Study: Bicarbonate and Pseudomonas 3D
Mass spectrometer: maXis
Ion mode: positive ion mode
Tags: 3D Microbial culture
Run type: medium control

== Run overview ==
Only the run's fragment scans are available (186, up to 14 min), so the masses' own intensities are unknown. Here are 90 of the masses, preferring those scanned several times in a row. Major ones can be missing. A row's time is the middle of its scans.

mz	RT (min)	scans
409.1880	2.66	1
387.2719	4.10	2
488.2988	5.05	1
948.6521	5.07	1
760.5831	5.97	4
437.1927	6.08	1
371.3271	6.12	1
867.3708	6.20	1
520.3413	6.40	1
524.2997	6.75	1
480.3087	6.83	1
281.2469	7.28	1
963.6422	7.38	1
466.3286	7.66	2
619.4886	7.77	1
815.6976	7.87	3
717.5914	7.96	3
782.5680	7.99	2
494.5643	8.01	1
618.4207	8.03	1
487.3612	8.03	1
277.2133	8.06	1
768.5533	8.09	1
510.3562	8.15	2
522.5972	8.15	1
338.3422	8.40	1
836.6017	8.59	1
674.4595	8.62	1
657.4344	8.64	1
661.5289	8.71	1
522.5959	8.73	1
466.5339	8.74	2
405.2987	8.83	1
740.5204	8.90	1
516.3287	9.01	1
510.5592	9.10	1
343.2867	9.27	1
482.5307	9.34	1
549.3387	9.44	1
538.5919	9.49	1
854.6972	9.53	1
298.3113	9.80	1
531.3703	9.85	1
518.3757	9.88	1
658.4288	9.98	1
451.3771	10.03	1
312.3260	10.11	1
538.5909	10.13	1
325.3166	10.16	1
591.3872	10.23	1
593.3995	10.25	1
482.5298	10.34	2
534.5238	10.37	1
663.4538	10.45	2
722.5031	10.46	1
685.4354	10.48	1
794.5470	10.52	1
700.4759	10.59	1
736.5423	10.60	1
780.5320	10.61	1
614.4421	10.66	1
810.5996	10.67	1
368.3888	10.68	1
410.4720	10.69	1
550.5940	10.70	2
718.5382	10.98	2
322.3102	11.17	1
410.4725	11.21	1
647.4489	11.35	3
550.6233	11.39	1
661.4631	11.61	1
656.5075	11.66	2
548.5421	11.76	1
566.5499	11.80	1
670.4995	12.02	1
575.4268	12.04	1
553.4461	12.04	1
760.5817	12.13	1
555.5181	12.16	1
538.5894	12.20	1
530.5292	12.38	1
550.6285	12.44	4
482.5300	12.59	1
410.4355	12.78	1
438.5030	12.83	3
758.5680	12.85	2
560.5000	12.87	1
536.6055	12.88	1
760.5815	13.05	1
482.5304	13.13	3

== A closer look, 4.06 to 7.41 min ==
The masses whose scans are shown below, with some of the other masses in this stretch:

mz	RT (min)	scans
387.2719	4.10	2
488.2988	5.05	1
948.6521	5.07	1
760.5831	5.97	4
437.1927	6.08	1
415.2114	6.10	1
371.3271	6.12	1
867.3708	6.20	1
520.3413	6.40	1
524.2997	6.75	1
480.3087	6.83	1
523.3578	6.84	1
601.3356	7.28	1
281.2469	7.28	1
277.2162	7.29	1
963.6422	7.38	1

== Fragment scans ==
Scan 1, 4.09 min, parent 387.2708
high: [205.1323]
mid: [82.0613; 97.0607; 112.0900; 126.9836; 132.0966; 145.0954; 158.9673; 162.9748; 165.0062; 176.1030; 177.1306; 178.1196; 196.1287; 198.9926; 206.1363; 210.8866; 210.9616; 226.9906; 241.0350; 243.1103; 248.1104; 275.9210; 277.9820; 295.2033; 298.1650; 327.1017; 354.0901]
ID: Ion formula probably C20H36N4NaO2+. This scan alone may not settle the call.
Fragment ions:
m/z 243.1103 C12H16N2NaO2+ (C8H20N2 lost)
m/z 178.1196 C9H17NNaO+
m/z 82.0613 C3H9NNa+

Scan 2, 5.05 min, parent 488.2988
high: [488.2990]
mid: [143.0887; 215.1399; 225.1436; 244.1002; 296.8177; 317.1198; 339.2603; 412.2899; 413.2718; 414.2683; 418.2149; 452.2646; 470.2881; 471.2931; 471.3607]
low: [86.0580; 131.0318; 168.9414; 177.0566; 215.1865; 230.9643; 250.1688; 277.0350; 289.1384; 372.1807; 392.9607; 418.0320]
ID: Ion formula probably C26H43NNaO6+.

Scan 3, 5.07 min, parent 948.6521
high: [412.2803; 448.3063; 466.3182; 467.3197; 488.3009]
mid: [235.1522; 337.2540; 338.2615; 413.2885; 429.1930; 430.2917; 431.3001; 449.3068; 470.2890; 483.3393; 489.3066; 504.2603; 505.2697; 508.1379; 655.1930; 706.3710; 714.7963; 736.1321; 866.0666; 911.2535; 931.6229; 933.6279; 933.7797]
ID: The ion is C52H90N3O12+. Another ion of the same compound would help confirm this.
Fragment ions:
m/z 931.6229 C52H87N2O12+ (NH3 lost)
m/z 488.3009 C28H42NO6+
m/z 448.3063 C26H42NO5+
m/z 431.3001 C23H43O7+
m/z 413.2885 C23H41O6+
m/z 412.2803 C21H38N3O5+
m/z 337.2540 C24H33O+

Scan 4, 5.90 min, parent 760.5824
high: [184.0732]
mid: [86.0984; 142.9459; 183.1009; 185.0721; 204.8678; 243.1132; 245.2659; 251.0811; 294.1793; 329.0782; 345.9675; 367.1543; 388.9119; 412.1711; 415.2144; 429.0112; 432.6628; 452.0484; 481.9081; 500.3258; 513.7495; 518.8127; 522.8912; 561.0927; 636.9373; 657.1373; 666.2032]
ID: Fragments are those of a phosphatidylcholine. Mass fits PC 34:1, C42H82NO8P, as [M+H]+.
Fragment ions:
m/z 500.3258 C27H49O6P+•
m/z 251.0811 C13H16O3P+
m/z 243.1132 C12H20O3P+
m/z 183.1009 C10H15O3+

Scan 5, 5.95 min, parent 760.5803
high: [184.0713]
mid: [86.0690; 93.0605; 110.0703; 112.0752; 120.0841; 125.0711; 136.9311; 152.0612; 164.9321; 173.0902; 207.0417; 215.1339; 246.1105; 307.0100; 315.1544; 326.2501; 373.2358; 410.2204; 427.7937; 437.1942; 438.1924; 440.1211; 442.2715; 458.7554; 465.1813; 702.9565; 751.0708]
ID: The ion is C42H83NO8P+. This scan alone may not settle the call. Much of the strong signal is not assigned to this ion.

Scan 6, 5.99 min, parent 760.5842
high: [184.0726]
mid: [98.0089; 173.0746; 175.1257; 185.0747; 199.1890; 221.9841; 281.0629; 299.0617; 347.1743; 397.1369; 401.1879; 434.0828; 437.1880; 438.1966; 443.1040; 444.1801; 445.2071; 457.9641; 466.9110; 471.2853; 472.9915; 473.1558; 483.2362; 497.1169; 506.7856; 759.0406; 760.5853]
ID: Fragments are those of a phosphatidylcholine. Mass fits PC 34:1, C42H82NO8P, as [M+H]+.
Fragment ions:
m/z 760.5853 C42H83NO8P+ (precursor)
m/z 347.1743 C20H28O3P+

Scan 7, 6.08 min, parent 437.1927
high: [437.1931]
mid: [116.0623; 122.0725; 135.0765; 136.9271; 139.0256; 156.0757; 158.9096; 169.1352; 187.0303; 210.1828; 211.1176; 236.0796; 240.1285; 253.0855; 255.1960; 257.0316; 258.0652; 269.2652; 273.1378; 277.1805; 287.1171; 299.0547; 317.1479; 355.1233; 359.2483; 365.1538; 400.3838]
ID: Ion formula probably C24H30NaO6+. This scan alone may not settle the call.

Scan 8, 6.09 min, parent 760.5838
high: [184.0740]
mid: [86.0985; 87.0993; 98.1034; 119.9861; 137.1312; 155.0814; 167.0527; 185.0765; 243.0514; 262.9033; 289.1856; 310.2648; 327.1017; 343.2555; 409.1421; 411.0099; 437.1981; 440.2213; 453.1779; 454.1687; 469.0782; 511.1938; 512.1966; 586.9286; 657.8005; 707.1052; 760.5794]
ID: phosphatidylcholine; PC 34:1; C42H82NO8P; [M+H]+.
Fragment ions:
m/z 760.5794 C42H83NO8P+ (precursor)
m/z 137.1312 C10H17+

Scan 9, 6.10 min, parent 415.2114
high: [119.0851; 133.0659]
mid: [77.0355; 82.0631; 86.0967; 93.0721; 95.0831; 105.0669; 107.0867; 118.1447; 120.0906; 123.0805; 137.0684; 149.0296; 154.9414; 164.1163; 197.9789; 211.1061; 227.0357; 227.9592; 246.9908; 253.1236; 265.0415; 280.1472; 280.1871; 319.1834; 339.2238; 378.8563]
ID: Low-mass fragments fit 119.0851 C9H11+, 86.0967 C5H12N+. Possible markers: 86.0967 (leucine or isoleucine immonium).

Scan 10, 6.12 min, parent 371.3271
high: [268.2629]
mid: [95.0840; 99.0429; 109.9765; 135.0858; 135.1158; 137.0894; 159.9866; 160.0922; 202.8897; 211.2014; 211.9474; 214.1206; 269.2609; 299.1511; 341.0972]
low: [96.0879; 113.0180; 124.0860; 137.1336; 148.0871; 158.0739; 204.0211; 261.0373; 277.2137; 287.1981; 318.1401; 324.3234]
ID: The ion is C21H43N2O3+.
Fragment ions:
m/z 268.2629 C17H34NO+ (C4H9NO2 lost)
m/z 135.1158 C10H15+
m/z 99.0429 C5H7O2+

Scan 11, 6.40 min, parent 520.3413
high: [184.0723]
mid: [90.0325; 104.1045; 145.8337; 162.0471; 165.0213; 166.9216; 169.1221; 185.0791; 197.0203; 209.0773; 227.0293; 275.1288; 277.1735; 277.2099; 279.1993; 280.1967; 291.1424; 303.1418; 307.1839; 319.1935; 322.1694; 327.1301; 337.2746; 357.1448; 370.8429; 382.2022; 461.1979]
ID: C26H51NO7P+; most likely C26H50NO7P as [M+H]+. No structure assigned.

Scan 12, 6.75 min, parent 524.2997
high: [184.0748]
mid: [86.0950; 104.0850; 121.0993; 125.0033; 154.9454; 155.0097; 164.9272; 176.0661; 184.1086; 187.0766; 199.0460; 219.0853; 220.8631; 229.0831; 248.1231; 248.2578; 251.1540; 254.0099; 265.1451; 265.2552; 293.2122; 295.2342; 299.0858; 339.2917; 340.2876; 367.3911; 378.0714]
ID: Ion formula probably C24H47NO9P+. Likely class: Glycerophospholipids.
Fragment ions:
m/z 293.2122 C18H29O3+
m/z 229.0831 C7H18O6P+
m/z 219.0853 C9H15O6+
m/z 184.1086 C6H19NO3P+
m/z 155.0097 C3H8O5P+

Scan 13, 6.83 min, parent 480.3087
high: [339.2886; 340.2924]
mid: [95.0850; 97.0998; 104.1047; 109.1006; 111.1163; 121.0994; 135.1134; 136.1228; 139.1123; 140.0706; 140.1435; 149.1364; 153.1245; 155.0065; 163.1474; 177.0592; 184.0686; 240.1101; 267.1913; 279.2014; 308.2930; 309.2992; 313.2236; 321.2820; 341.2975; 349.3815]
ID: The ion is C23H47NO7P+. Likely class: Glycerophospholipids.
Fragment ions:
m/z 339.2886 C21H39O3+ (C2H8NO4P lost)
m/z 308.2930 C20H38NO+ (C3H9O6P lost)
m/z 163.1474 C12H19+
m/z 140.1435 C9H18N+
m/z 140.0706 C7H10NO2+
m/z 139.1123 C9H15O+
m/z 111.1163 C8H15+
m/z 109.1006 C8H13+
m/z 97.0998 C7H13+
m/z 95.0850 C7H11+

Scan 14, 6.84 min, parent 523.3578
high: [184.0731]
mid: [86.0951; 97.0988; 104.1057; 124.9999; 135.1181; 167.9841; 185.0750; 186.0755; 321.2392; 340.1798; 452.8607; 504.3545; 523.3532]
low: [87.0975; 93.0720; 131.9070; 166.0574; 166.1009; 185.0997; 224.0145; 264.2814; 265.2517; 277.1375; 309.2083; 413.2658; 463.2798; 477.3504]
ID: Ion formula probably C26H53NO7P+. What was isolated is the M+1 isotope of that ion.

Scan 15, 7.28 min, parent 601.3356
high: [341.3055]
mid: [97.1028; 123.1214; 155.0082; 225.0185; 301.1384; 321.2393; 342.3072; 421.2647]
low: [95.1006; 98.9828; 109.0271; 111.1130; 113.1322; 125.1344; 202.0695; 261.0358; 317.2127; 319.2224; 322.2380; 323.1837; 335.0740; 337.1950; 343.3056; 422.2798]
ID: A weak lead: LPI 18:0, C27H53O12P, [M+H]+. This scan alone may not settle the call.
Fragment ions:
m/z 341.3055 C21H41O3+
m/z 335.0740 C9H20O11P+
m/z 301.1384 C11H26O7P+

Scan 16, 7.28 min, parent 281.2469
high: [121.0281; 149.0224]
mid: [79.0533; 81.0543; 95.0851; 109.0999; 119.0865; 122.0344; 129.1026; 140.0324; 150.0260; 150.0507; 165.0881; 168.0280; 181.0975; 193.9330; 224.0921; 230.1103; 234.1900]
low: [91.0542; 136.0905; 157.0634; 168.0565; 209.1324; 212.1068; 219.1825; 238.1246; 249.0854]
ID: Ion formula probably C18H33O2+. This scan alone may not settle the call. Much of the strong signal is not assigned to this ion.

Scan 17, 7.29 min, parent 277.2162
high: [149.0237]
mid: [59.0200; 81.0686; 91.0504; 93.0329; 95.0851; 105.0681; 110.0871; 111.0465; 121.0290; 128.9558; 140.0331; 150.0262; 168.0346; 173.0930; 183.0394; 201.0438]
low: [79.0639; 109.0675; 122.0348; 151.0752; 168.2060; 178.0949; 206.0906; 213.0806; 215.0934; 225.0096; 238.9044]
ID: Ion formula probably C18H29O2+. Much of the strong signal is not assigned to this ion.

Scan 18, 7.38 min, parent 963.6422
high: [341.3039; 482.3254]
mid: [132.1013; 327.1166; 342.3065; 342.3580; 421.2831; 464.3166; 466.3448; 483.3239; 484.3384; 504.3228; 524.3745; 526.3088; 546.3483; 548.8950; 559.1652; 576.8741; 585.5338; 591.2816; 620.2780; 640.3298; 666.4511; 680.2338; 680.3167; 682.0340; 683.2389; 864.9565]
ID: The ion is C46H97N2O14P2+. This scan alone may not settle the call.
Fragment ions:
m/z 680.3167 C27H56NO14P2+
m/z 591.2816 C23H49N2O11P2+
m/z 585.5338 C36H74O3P+
m/z 341.3039 C21H41O3+
m/z 132.1013 C6H14NO2+

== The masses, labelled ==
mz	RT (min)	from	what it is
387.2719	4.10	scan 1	tentatively C20H36N4NaO2+
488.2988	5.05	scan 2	tentatively C26H43NNaO6+
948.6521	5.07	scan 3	probably C52H90N3O12+
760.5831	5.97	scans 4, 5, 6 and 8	PC 34:1, C42H82NO8P [M+H]+
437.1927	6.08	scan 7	tentatively C24H30NaO6+
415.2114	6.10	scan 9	unassigned
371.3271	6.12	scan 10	C21H43N2O3+
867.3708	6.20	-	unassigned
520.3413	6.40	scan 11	probably C26H50NO7P [M+H]+
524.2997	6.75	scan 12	tentatively C24H47NO9P+
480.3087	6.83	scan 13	C23H47NO7P+
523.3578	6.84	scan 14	perhaps an isotope peak of C26H53NO7P+
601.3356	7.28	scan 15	tentatively LPI 18:0, C27H53O12P [M+H]+
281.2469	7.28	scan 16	tentatively C18H33O2+ (the spectrum may be mixed)
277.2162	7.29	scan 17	tentatively C18H29O2+ (the spectrum may be mixed)
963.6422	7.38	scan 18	probably C46H97N2O14P2+